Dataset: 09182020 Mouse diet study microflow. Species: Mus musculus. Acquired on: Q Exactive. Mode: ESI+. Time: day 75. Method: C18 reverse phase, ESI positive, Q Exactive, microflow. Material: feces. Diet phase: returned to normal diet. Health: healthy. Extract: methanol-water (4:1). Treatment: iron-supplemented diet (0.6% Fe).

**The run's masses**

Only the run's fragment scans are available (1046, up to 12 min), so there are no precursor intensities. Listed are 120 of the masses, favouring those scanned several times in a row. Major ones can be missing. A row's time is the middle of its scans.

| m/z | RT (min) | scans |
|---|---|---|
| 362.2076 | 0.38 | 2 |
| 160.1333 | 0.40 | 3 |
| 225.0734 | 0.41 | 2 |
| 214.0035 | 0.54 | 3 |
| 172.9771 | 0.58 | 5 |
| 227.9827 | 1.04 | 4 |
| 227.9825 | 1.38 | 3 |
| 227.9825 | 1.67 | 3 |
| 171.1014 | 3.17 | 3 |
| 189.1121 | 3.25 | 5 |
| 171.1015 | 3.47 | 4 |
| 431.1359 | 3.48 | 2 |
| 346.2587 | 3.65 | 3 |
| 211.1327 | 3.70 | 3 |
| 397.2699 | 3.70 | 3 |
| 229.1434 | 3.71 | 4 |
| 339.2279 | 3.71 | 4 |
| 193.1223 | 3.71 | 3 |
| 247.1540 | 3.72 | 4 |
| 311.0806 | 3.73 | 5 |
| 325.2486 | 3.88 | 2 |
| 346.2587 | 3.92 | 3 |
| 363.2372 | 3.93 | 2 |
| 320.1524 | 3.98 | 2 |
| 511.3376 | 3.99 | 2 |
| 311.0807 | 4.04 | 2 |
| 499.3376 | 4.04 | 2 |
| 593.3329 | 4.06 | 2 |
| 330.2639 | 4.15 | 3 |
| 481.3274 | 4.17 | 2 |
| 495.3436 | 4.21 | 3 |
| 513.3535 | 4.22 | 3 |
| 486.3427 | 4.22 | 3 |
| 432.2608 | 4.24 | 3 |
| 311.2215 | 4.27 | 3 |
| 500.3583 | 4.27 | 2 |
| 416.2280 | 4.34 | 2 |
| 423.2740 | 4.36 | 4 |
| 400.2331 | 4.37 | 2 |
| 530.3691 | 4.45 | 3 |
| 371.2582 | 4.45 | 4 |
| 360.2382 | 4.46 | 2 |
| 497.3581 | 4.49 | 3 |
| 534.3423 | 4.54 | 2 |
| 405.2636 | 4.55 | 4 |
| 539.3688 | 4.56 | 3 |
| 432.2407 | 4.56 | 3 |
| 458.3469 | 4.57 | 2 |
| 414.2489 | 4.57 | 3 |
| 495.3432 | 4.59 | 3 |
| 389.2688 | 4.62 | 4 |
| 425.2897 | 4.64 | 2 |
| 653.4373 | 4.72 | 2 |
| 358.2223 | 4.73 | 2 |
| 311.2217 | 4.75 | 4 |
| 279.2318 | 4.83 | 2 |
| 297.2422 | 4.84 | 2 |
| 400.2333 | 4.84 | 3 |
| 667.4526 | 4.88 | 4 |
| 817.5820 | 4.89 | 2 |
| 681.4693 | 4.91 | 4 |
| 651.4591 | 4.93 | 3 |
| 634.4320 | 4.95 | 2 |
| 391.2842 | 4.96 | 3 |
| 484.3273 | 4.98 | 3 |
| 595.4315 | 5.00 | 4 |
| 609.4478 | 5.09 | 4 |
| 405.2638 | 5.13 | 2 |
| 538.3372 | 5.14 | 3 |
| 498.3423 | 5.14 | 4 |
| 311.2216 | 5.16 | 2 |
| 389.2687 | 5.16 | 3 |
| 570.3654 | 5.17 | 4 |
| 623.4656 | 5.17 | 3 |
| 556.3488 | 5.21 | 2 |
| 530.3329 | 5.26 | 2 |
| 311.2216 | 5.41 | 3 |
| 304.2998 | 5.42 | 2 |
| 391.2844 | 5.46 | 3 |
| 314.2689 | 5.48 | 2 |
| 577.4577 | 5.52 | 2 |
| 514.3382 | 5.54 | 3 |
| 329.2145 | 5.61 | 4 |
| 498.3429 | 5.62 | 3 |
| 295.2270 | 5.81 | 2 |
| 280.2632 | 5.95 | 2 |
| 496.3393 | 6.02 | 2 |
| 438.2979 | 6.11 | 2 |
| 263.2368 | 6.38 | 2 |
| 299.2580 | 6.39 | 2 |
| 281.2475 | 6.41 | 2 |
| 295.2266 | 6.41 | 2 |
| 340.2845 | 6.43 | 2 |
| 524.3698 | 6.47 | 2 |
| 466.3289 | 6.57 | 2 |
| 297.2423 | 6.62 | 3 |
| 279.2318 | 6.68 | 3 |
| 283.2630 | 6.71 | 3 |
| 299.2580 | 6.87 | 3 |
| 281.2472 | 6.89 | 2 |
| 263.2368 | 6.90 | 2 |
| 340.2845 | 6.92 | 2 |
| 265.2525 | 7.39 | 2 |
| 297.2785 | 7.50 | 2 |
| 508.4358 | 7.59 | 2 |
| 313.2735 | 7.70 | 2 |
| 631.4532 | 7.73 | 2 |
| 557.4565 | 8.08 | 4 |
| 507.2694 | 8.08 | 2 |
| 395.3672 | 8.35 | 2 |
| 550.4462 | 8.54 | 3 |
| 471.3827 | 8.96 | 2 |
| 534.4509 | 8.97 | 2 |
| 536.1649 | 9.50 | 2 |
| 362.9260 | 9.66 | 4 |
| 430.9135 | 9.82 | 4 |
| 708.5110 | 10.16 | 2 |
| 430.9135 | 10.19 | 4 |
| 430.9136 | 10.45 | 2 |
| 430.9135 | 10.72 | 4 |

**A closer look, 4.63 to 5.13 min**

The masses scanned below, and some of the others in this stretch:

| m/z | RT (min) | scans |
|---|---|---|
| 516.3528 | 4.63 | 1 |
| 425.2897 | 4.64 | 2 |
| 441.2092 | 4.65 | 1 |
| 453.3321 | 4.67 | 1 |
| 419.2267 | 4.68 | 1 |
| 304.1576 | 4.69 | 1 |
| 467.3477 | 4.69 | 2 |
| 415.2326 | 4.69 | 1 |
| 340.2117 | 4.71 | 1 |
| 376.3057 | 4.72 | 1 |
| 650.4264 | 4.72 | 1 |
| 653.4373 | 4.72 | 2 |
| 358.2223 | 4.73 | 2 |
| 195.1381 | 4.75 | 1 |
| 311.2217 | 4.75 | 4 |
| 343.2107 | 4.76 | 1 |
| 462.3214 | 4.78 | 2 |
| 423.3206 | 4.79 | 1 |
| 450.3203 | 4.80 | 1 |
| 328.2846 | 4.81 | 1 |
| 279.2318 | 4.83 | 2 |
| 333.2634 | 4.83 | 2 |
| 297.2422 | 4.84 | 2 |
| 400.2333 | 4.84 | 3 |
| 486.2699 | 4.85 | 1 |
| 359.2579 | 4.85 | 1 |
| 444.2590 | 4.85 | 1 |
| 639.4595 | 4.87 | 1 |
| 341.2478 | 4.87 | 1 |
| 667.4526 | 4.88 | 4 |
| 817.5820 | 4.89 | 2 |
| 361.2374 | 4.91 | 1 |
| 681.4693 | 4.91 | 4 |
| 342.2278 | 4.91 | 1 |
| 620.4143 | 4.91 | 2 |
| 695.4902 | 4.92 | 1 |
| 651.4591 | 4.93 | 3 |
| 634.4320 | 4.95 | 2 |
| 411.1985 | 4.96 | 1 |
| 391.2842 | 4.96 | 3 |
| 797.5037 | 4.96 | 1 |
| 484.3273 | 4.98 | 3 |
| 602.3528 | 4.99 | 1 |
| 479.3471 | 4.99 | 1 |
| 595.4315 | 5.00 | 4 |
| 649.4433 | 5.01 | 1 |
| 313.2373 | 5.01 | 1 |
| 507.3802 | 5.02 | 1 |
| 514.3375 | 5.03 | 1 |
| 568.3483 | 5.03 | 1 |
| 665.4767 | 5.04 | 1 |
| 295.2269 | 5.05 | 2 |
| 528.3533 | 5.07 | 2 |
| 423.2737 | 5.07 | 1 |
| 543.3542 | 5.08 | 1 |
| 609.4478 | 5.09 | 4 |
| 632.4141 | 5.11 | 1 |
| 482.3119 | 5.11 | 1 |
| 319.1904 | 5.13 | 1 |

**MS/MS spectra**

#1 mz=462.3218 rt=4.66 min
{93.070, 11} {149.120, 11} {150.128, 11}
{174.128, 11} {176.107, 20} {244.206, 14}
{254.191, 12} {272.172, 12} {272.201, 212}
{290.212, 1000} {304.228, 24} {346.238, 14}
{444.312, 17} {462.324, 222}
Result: Level 4: C27H44NO5+.
Peak formulas, by exact mass: 272.201 = C18H26NO+ loss of C9H18O4 | 290.212 = C18H28NO2+ loss of C9H16O3 | 462.324 = C27H44NO5+ precursor

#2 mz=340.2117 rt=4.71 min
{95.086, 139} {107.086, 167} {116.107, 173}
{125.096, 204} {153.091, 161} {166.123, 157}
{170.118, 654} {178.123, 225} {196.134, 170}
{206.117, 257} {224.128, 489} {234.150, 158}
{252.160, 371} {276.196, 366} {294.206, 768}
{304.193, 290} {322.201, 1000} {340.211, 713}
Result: The ion is C18H30NO5+. Estimated probability 0.97.
Peak formulas, by exact mass: 95.086 = C7H11+ | 107.086 = C8H11+ | 116.107 = C6H14NO+ | 125.096 = C8H13O+ | 153.091 = C9H13O2+ loss of C9H17NO3 | 166.123 = C10H16NO+ loss of C8H14O4 | 170.118 = C9H16NO2+ loss of C9H14O3 | 178.123 = C11H16NO+ loss of C7H14O4 | 196.134 = C11H18NO2+ loss of C7H12O3 | 206.117 = C12H16NO2+ loss of C6H14O3 | 224.128 = C12H18NO3+ loss of C6H12O2 | 234.150 = C14H20NO2+ loss of C4H10O3 | 252.160 = C14H22NO3+ loss of C4H8O2 | 276.196 = C17H26NO2+ loss of CH2O2 + H2O | 340.211 = C18H30NO5+ precursor

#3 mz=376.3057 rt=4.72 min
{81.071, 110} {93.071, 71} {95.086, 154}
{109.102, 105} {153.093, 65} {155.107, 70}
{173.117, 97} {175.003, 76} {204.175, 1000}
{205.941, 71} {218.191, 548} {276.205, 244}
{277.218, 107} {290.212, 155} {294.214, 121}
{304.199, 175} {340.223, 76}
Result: By mass alone: 155.107 C9H15O2+, 109.102 C8H13+, 93.071 C7H9+. Candidate ion formulas, none certain: C20H42NO5+ 0.29. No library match.

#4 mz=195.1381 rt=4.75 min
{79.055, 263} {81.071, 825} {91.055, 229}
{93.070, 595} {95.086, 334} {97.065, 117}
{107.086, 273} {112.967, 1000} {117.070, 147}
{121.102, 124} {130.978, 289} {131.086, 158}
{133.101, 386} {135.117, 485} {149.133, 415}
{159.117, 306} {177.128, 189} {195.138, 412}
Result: The ion is C12H19O2+. Estimated probability 1.00.
Peak formulas, by exact mass: 79.055 = C6H7+ loss of C6H12O2 | 81.071 = C6H9+ loss of C6H10O2 | 91.055 = C7H7+ loss of C5H12O2 | 93.070 = C7H9+ loss of C5H10O2 | 95.086 = C7H11+ loss of C5H8O2 | 97.065 = C6H9O+ loss of C6H10O | 107.086 = C8H11+ loss of C4H8O2 | 117.070 = C9H9+ | 131.086 = C10H11+ | 135.117 = C10H15+ loss of C2H4O2 | 149.133 = C11H17+ loss of CH2O2 | 159.117 = C12H15+ loss of 2 H2O | 177.128 = C12H17O+ loss of H2O | 195.138 = C12H19O2+ precursor

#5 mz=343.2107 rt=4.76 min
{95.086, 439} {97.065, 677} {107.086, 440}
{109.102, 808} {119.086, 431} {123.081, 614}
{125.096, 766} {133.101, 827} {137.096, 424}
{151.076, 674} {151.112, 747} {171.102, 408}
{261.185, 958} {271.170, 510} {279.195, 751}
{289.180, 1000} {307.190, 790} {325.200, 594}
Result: C18H31O6+; most likely C18H30O6 as [M+H]+. No structure assigned. Estimated probability 0.80.
Peak formulas, by exact mass: 95.086 = C7H11+ | 97.065 = C6H9O+ | 107.086 = C8H11+ | 109.102 = C8H13+ | 119.086 = C9H11+ | 123.081 = C8H11O+ | 125.096 = C8H13O+ | 137.096 = C9H13O+ | 151.076 = C9H11O2+ loss of C9H20O4 | 151.112 = C10H15O+ loss of C8H16O5 | 171.102 = C9H15O3+ loss of C9H16O3 | 261.185 = C17H25O2+ | 271.170 = C18H23O2+ | 289.180 = C18H25O3+ loss of 3 H2O

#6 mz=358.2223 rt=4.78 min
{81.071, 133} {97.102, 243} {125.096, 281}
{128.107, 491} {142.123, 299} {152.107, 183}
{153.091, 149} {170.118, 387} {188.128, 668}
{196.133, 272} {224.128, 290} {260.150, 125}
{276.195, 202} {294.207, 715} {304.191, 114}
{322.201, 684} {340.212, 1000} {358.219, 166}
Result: The ion is C18H32NO6+. Estimated probability 0.99.
Peak formulas, by exact mass: 81.071 = C6H9+ | 97.102 = C7H13+ | 125.096 = C8H13O+ | 128.107 = C7H14NO+ | 142.123 = C8H16NO+ | 152.107 = C9H14NO+ | 153.091 = C9H13O2+ | 170.118 = C9H16NO2+ loss of C9H16O4 | 188.128 = C9H18NO3+ loss of C9H14O3 | 196.133 = C11H18NO2+ loss of C7H14O4 | 224.128 = C12H18NO3+ loss of C6H14O3 | 260.150 = C12H22NO5+ loss of C6H10O | 294.207 = C17H28NO3+ loss of CH2O2 + H2O | 304.191 = C18H26NO3+ loss of 3 H2O | 358.219 = C18H32NO6+ precursor

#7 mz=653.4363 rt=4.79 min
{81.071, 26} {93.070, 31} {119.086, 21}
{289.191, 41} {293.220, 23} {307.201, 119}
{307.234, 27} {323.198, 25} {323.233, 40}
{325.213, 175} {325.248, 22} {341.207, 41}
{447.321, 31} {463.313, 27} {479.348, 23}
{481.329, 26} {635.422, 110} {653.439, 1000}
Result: By mass alone: 119.086 C9H11+, 93.070 C7H9+, 81.071 C6H9+. No confident formula. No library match.

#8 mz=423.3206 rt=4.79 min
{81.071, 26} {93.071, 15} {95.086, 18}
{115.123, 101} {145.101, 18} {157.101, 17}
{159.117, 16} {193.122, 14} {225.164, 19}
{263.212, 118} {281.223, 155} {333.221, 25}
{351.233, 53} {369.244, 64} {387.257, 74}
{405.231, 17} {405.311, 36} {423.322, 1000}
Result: Mass differences fit H2O to 405.311. Candidate ion formulas, none certain: C24H43N2O4+ 0.58. The first would be C24H42N2O4 as [M+H]+. Under C24H43N2O4+: fragments: 281.223 C16H29N2O2+, 263.212 C16H27N2O+, 225.164 C17H21+, 193.122 C12H17O2+, 159.117 C12H15+, 157.101 C12H13+, 145.101 C11H13+, 115.123 C6H15N2+, 95.086 C7H11+, 93.071 C7H9+, 81.071 C6H9+. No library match.

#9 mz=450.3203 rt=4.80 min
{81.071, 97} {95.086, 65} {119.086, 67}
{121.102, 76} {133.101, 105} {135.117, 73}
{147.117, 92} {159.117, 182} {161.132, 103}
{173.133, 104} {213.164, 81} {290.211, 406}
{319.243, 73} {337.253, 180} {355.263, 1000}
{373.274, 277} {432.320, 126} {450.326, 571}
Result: Candidate ion formulas, none certain: C26H44NO5+ 0.66. Under C26H44NO5+: assigned product ions: 373.274 C24H37O3+, 355.263 C24H35O2+, 337.253 C24H33O+, 319.243 C24H31+, 290.211 C18H28NO2+, 213.164 C16H21+, 173.133 C13H17+, 161.132 C12H17+, 159.117 C12H15+, 147.117 C11H15+, 135.117 C10H15+, 119.086 C9H11+, 95.086 C7H11+, 81.071 C6H9+. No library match.

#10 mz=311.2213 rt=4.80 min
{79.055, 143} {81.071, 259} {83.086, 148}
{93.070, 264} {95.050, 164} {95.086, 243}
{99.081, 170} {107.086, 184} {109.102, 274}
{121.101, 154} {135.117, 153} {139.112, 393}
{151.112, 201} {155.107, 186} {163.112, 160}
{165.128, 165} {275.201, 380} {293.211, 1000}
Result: The ion is C18H31O4+. Estimated probability 1.00. Class: Fatty Acyls.
Peak formulas, by exact mass: 79.055 = C6H7+ | 81.071 = C6H9+ | 83.086 = C6H11+ | 93.070 = C7H9+ | 95.050 = C6H7O+ | 95.086 = C7H11+ | 99.081 = C6H11O+ | 107.086 = C8H11+ | 109.102 = C8H13+ | 135.117 = C10H15+ loss of C8H16O4 | 139.112 = C9H15O+ loss of C9H16O3 | 151.112 = C10H15O+ loss of C8H16O3 | 155.107 = C9H15O2+ loss of C9H16O2 | 163.112 = C11H15O+ loss of C7H16O3 | 165.128 = C11H17O+ loss of C7H14O3 | 275.201 = C18H27O2+ loss of 2 H2O | 293.211 = C18H29O3+ loss of H2O

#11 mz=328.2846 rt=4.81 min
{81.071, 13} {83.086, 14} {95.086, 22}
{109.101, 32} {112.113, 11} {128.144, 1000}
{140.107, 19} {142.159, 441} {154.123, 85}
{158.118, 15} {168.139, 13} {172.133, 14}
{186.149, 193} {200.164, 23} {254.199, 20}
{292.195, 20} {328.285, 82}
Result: The ion is C19H38NO3+. Estimated probability 0.99.
Peak formulas, by exact mass: 128.144 = C8H18N+ | 142.159 = C9H20N+ loss of C10H18O3 | 154.123 = C9H16NO+ loss of C10H22O2 | 186.149 = C10H20NO2+ loss of C9H18O | 328.285 = C19H38NO3+ precursor

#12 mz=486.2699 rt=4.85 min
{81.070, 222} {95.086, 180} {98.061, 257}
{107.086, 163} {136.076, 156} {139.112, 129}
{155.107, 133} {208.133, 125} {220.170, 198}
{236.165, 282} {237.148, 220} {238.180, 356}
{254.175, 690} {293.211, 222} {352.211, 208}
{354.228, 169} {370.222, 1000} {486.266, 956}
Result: Mass differences fit C5H8O4 to 354.228. Candidate ion formulas, none certain: C24H40NO9+ 0.82. Under C24H40NO9+: peaks explained: 370.222 C19H32NO6+, 354.228 C19H32NO5+, 293.211 C18H29O3+, 254.175 C14H24NO3+, 238.180 C14H24NO2+, 236.165 C14H22NO2+, 220.170 C14H22NO+, 208.133 C12H18NO2+, 155.107 C9H15O2+, 139.112 C9H15O+, 107.086 C8H11+, 95.086 C7H11+, 81.070 C6H9+. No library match.

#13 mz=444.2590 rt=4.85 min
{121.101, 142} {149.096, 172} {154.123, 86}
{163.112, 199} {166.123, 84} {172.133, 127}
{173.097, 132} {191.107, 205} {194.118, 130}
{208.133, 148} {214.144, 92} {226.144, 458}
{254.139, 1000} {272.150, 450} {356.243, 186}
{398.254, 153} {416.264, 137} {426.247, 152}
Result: C22H38NO8+; most likely C22H37NO8 as [M+H]+. No structure assigned. Estimated probability 0.75.
Peak formulas, by exact mass: 149.096 = C10H13O+ | 154.123 = C9H16NO+ | 163.112 = C11H15O+ | 166.123 = C10H16NO+ | 172.133 = C9H18NO2+ | 173.097 = C12H13O+ | 191.107 = C12H15O2+ | 194.118 = C11H16NO2+ | 208.133 = C12H18NO2+ | 214.144 = C11H20NO3+ | 226.144 = C12H20NO3+ | 254.139 = C13H20NO4+ loss of C9H18O4 | 272.150 = C13H22NO5+ loss of C9H16O3 | 356.243 = C19H34NO5+ loss of C3H4O3 | 398.254 = C21H36NO6+ loss of CH2O2 | 416.264 = C21H38NO7+ loss of CO

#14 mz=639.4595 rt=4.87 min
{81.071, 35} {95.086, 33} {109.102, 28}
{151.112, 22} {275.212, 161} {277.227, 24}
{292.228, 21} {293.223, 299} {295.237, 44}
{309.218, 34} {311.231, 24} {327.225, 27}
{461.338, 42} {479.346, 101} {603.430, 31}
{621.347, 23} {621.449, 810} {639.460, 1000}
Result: No confident formula. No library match.

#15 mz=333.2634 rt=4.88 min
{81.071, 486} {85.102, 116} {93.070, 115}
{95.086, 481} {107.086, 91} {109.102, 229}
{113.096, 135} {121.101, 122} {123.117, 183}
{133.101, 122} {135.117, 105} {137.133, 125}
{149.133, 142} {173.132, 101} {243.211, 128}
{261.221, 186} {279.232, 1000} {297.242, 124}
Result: C18H37O5+; most likely C18H36O5 as [M+H]+. No structure assigned. Estimated probability 0.96.
Structure candidates for C18H36O5 [M+H]+, most likely first: CCCCCC(O)C(O)CC(O)CCCCCCCCC(=O)O (in silico) (5%) | 9,10,13-trihydroxystearic acid, CCCCCC(O)CCC(O)C(O)CCCCCCCC(=O)O (4%) | 9,12,13-trihydroxyoctadecanoic acid, CCCCCC(O)C(O)CCC(O)CCCCCCCC(=O)O (in silico) (3%) | other (88%)
Peak formulas, by exact mass: 81.071 = C6H9+ | 85.102 = C6H13+ | 93.070 = C7H9+ | 95.086 = C7H11+ | 107.086 = C8H11+ | 109.102 = C8H13+ | 113.096 = C7H13O+ | 123.117 = C9H15+ | 135.117 = C10H15+ | 137.133 = C10H17+ | 149.133 = C11H17+ | 173.132 = C13H17+ | 243.211 = C18H27+ | 261.221 = C18H29O+ | 279.232 = C18H31O2+ loss of 3 H2O

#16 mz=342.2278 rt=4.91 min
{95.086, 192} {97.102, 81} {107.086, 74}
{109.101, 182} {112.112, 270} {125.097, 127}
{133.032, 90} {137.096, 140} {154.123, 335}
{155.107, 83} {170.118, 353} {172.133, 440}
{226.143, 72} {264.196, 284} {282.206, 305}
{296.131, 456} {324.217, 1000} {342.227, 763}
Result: The ion is C18H32NO5+. Estimated probability 0.96.
Peak formulas, by exact mass: 95.086 = C7H11+ | 97.102 = C7H13+ | 107.086 = C8H11+ | 109.101 = C8H13+ | 112.112 = C7H14N+ | 125.097 = C8H13O+ | 137.096 = C9H13O+ | 154.123 = C9H16NO+ loss of C9H16O4 | 155.107 = C9H15O2+ loss of C9H17NO3 | 170.118 = C9H16NO2+ loss of C9H16O3 | 172.133 = C9H18NO2+ loss of C9H14O3 | 264.196 = C16H26NO2+ loss of C2H6O3 | 282.206 = C16H28NO3+ loss of C2H4O2 | 324.217 = C18H30NO4+ loss of H2O | 342.227 = C18H32NO5+ precursor

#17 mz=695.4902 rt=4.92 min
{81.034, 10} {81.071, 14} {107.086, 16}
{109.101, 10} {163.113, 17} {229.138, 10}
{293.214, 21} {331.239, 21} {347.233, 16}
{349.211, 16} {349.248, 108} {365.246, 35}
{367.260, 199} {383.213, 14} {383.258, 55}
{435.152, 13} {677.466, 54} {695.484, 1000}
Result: By mass alone: 163.113 C11H15O+, 109.101 C8H13+, 107.086 C8H11+. No confident formula. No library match.

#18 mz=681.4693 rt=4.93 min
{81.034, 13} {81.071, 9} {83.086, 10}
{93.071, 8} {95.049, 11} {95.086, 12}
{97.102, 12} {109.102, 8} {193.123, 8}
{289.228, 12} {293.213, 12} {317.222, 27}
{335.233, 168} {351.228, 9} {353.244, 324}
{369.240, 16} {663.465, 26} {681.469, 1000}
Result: Candidate ion formulas, none certain: C37H65N2O9+ 0.16. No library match.

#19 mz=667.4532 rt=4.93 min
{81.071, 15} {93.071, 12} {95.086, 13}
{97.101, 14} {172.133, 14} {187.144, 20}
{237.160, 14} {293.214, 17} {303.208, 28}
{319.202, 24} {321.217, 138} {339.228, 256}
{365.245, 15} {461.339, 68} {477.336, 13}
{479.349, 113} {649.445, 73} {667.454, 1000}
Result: Mass differences fit H2O to 649.445. Candidate ion formulas, none certain: C36H63N2O9+ 0.88. The first would be C36H62N2O9 as [M+H]+. Under C36H63N2O9+: assigned ions: 649.445 C36H61N2O8+, 479.349 C27H47N2O5+, 461.339 C27H45N2O4+, 365.245 C20H33N2O4+, 339.228 C18H31N2O4+, 321.217 C18H29N2O3+, 319.202 C18H27N2O3+, 303.208 C18H27N2O2+, 237.160 C13H21N2O2+, 187.144 C9H19N2O2+, 172.133 C9H18NO2+, 97.101 C7H13+, 95.086 C7H11+, 93.071 C7H9+, 81.071 C6H9+. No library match.

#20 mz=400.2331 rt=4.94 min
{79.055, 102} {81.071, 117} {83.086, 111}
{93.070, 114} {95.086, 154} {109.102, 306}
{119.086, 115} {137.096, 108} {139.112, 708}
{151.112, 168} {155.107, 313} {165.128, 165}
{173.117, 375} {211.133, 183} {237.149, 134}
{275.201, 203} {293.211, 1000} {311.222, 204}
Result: Tentative composition C20H34NO7+. This ion alone may not settle the call. Estimated probability 0.63.
Peak formulas, by exact mass: 79.055 = C6H7+ | 81.071 = C6H9+ | 83.086 = C6H11+ | 93.070 = C7H9+ | 95.086 = C7H11+ | 109.102 = C8H13+ | 119.086 = C9H11+ | 137.096 = C9H13O+ | 139.112 = C9H15O+ | 151.112 = C10H15O+ | 155.107 = C9H15O2+ | 165.128 = C11H17O+ | 173.117 = C9H17O3+ | 211.133 = C12H19O3+ loss of C8H15NO4 | 237.149 = C14H21O3+ loss of C6H13NO4 | 275.201 = C18H27O2+ loss of C2H7NO5 | 293.211 = C18H29O3+ loss of C2H5NO4 | 311.222 = C18H31O4+ loss of C2H3NO3

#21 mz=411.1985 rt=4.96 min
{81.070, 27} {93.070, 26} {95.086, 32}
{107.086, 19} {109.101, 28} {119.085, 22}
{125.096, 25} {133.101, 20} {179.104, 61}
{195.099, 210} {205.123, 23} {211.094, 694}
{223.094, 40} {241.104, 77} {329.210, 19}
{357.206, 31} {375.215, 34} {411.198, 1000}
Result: C19H32NaO8+; most likely C19H32O8 as [M+Na]+. No structure assigned. Estimated probability 0.86.
Structure candidates for C19H32O8 [M+Na]+, most likely first: 9-(8-carboxyoctanoyloxymethoxy)-9-oxononanoic acid, O=C(O)CCCCCCCC(=O)OCOC(=O)CCCCCCCC(=O)O (11%) | other (89%)
Peak formulas, by exact mass: 95.086 = C7H11+ | 109.101 = C8H13+ | 179.104 = C9H16NaO2+ | 195.099 = C9H16NaO3+ | 211.094 = C9H16NaO4+ | 223.094 = C10H16NaO4+ loss of C9H16O4 | 411.198 = C19H32NaO8+ precursor

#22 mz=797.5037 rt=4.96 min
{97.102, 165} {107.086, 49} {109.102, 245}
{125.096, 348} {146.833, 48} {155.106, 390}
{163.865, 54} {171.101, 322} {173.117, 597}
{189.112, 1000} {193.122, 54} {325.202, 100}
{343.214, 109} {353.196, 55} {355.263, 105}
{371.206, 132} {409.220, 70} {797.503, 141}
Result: By mass alone: 173.117 C9H17O3+, 125.096 C8H13O+, 109.102 C8H13+, 97.102 C7H13+. No confident formula. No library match.

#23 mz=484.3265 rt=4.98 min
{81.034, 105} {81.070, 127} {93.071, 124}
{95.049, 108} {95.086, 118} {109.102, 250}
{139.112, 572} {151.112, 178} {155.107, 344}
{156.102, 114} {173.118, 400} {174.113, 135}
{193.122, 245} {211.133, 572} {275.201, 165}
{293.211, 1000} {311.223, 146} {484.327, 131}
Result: The ion is best explained as C26H46NO7+.
Peak formulas, by exact mass: 81.034 = C5H5O+ | 81.070 = C6H9+ | 93.071 = C7H9+ | 95.049 = C6H7O+ | 95.086 = C7H11+ | 109.102 = C8H13+ | 139.112 = C9H15O+ | 151.112 = C10H15O+ | 155.107 = C9H15O2+ | 156.102 = C8H14NO2+ | 173.118 = C9H17O3+ | 174.113 = C8H16NO3+ | 193.122 = C12H17O2+ | 211.133 = C12H19O3+ | 275.201 = C18H27O2+ | 293.211 = C18H29O3+ loss of C8H17NO4 | 311.223 = C18H31O4+ loss of C8H15NO3 | 484.327 = C26H46NO7+ precursor

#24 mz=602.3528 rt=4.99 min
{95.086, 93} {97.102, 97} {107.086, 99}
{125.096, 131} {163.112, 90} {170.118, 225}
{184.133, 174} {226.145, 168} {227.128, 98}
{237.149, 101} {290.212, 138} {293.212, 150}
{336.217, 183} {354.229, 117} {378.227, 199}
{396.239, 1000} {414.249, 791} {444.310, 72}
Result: Tentative composition C30H52NO11+. Estimated probability 0.65.
Peak formulas, by exact mass: 95.086 = C7H11+ | 97.102 = C7H13+ | 107.086 = C8H11+ | 125.096 = C8H13O+ | 163.112 = C11H15O+ | 170.118 = C9H16NO2+ | 184.133 = C10H18NO2+ | 226.145 = C12H20NO3+ | 227.128 = C12H19O4+ | 237.149 = C14H21O3+ | 290.212 = C18H28NO2+ | 293.212 = C18H29O3+ | 336.217 = C19H30NO4+ | 354.229 = C19H32NO5+ | 396.239 = C21H34NO6+ | 414.249 = C21H36NO7+ loss of C9H16O4

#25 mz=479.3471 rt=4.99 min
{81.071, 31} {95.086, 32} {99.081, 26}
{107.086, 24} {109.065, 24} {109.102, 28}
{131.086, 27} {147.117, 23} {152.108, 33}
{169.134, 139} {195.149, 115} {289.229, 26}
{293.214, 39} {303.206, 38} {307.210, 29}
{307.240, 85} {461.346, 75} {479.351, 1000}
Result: By mass alone: 169.134 C9H17N2O+, 152.108 C9H14NO+, 147.117 C11H15+, 131.086 C10H11+, 109.102 C8H13+, 109.065 C7H9O+, 107.086 C8H11+, 99.081 C6H11O+, 95.086 C7H11+, 81.071 C6H9+. No confident formula. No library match.

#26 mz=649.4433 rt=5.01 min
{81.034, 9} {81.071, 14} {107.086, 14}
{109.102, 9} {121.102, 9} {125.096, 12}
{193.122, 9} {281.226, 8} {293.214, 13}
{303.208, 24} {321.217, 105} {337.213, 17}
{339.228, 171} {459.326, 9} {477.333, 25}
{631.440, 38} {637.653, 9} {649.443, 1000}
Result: By mass alone: 125.096 C8H13O+, 109.102 C8H13+, 107.086 C8H11+, 81.071 C6H9+, 81.034 C5H5O+. Candidate ion formulas, none certain: C36H61N2O8+ 0.09. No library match.

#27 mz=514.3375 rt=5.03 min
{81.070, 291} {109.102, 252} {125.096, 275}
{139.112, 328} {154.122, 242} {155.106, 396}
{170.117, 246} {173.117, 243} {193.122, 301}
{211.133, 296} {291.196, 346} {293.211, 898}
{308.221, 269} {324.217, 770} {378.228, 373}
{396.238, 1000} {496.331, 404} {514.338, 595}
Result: Tentative composition C27H48NO8+. Estimated probability 0.69.
Peak formulas, by exact mass: 81.070 = C6H9+ | 109.102 = C8H13+ | 125.096 = C8H13O+ | 139.112 = C9H15O+ | 154.122 = C9H16NO+ | 155.106 = C9H15O2+ | 170.117 = C9H16NO2+ | 173.117 = C9H17O3+ | 193.122 = C12H17O2+ | 211.133 = C12H19O3+ | 291.196 = C18H27O3+ | 324.217 = C18H30NO4+ loss of C9H18O4 | 396.238 = C21H34NO6+ loss of C6H14O2 | 514.338 = C27H48NO8+ precursor

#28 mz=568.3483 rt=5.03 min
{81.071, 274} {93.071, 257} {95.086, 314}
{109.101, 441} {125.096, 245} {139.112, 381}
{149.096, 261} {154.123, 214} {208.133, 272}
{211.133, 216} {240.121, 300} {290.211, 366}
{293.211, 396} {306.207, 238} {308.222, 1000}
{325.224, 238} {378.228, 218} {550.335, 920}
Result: By mass alone: 154.123 C9H16NO+, 139.112 C9H15O+, 125.096 C8H13O+, 109.101 C8H13+, 95.086 C7H11+, 93.071 C7H9+, 81.071 C6H9+. No confident formula. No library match.

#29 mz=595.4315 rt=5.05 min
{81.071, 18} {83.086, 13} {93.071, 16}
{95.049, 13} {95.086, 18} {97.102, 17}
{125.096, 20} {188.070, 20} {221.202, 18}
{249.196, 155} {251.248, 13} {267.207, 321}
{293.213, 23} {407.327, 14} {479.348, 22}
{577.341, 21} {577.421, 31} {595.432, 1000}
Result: Ion C33H59N2O7+; neutral C33H58N2O7, RDBE 6; structure open.
Peak formulas, by exact mass: 81.071 = C6H9+ | 93.071 = C7H9+ | 95.049 = C6H7O+ | 95.086 = C7H11+ | 97.102 = C7H13+ | 125.096 = C8H13O+ | 221.202 = C14H25N2+ | 249.196 = C15H25N2O+ | 251.248 = C16H31N2+ | 267.207 = C15H27N2O2+ | 407.327 = C24H43N2O3+ loss of C9H16O4 | 479.348 = C27H47N2O5+ loss of C6H12O2 | 577.421 = C33H57N2O6+ loss of H2O | 595.432 = C33H59N2O7+ precursor

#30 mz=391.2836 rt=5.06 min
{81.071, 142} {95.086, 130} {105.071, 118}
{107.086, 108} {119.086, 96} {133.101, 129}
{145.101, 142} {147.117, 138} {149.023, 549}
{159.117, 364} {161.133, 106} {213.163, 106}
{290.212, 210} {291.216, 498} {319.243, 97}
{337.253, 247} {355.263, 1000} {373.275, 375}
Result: [M+H]+ of C24H38O4; probably 12-Ketolithocholic acid, CC(CCC(=O)O)C1CCC2C3CCC4CC(O)CCC4(C)C3CC(=O)C12C or a near isomer. Estimated probability 0.72. Class: Steroids and steroid derivatives.
Structure candidates for C24H38O4 [M+H]+, most likely first: 12-Ketolithocholic acid, CC(CCC(=O)O)C1CCC2C3CCC4CC(O)CCC4(C)C3CC(=O)C12C (27%) | 3beta-Hydroxy-11-oxo-5beta-cholan-24-oic Acid, CC(CCC(=O)O)C1CCC2C3CCC4CC(O)CCC4(C)C3C(=O)CC12C (12%) | 3alpha,7beta-Dihydroxy-5beta-chol-22-en-24-oic Acid, CC(C=CC(=O)O)C1CCC2C3C(O)CC4CC(O)CCC4(C)C3CCC12C (6%) | 7beta-Hydroxy-12-oxo-5beta-cholan-24-oic Acid, CC(CCC(=O)O)C1CCC2C3C(O)CC4CCCCC4(C)C3CC(=O)C12C (5%) | other (50%)
Peak formulas, by exact mass: 81.071 = C6H9+ | 95.086 = C7H11+ | 105.071 = C8H9+ | 107.086 = C8H11+ | 119.086 = C9H11+ | 145.101 = C11H13+ | 147.117 = C11H15+ | 149.023 = C8H5O3+ | 159.117 = C12H15+ | 161.133 = C12H17+ | 319.243 = C24H31+ | 337.253 = C24H33O+ loss of 3 H2O | 355.263 = C24H35O2+ loss of 2 H2O | 373.275 = C24H37O3+ loss of H2O

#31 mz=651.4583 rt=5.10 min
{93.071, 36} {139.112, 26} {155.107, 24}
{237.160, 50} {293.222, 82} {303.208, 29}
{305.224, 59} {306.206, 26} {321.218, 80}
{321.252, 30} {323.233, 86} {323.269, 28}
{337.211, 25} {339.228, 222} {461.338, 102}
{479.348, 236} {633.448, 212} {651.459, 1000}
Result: Mass differences fit H2O to 633.448. By mass alone: 155.107 C9H15O2+, 139.112 C9H15O+, 93.071 C7H9+. No confident formula. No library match.

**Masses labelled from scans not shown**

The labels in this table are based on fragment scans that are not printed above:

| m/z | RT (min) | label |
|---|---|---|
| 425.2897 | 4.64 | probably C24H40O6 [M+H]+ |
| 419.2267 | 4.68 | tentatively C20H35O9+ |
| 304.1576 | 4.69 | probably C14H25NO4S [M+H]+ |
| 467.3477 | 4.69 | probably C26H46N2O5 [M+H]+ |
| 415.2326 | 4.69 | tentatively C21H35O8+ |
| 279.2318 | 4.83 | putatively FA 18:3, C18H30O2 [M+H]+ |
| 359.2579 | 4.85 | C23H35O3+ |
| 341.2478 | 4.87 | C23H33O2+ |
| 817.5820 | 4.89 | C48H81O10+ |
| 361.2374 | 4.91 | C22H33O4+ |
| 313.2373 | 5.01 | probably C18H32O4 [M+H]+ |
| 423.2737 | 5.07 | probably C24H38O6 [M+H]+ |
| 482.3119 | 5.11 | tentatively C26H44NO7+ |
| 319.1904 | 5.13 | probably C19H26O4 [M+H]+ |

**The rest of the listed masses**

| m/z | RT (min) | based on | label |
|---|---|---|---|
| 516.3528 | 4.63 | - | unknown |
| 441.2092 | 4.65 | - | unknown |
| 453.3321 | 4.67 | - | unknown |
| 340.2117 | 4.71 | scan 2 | C18H30NO5+ |
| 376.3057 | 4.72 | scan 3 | unknown |
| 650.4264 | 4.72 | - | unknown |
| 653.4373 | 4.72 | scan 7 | unknown |
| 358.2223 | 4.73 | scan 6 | C18H32NO6+ |
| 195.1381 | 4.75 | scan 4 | C12H19O2+ |
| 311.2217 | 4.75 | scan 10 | C18H31O4+ |
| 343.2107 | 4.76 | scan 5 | probably C18H30O6 [M+H]+ |
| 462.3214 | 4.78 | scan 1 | C27H44NO5+ |
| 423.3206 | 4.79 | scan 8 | unknown |
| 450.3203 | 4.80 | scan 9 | unknown |
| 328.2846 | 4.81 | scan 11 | C19H38NO3+ |
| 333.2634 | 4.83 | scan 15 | probably C18H36O5 [M+H]+ |
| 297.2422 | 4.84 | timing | probably [M+H-2H2O]+ of the molecule that gives 333.2634 (C18H36O5) |
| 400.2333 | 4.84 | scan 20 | tentatively C20H34NO7+ |
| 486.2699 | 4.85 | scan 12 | unknown |
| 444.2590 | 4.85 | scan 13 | probably C22H37NO8 [M+H]+ |
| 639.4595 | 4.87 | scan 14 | unknown |
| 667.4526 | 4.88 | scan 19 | unknown |
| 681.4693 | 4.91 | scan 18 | unknown |
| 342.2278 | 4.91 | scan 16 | C18H32NO5+ |
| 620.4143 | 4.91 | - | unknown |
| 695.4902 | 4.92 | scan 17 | unknown |
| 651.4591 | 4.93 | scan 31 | unknown |
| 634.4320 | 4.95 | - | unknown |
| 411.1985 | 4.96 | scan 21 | probably C19H32O8 [M+Na]+ |
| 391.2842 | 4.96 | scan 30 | likely 12-Ketolithocholic acid or an isomer, C24H38O4 [M+H]+ |
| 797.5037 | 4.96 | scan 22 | unknown |
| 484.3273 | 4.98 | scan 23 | C26H46NO7+ |
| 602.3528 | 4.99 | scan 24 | tentatively C30H52NO11+ |
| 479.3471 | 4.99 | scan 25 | unknown |
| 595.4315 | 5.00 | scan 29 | C33H59N2O7+ |
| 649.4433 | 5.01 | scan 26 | unknown |
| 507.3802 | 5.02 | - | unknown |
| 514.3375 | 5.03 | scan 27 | tentatively C27H48NO8+ |
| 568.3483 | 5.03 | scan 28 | unknown |
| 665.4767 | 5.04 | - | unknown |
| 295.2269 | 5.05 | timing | probably [M+H-H2O]+ of the molecule that gives 313.2373 (C18H32O4) |
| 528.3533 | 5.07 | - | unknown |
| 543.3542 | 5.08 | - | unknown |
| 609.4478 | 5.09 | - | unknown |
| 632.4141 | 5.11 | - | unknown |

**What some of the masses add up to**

- At 4.83 min, 2 masses probably come from one molecule, C18H36O5: 333.2634 [M+H]+ and 297.2422 [M+H-2H2O]+.
- At 5.01 min, 2 masses probably come from one molecule, C18H32O4: 313.2373 [M+H]+ and 295.2269 [M+H-H2O]+.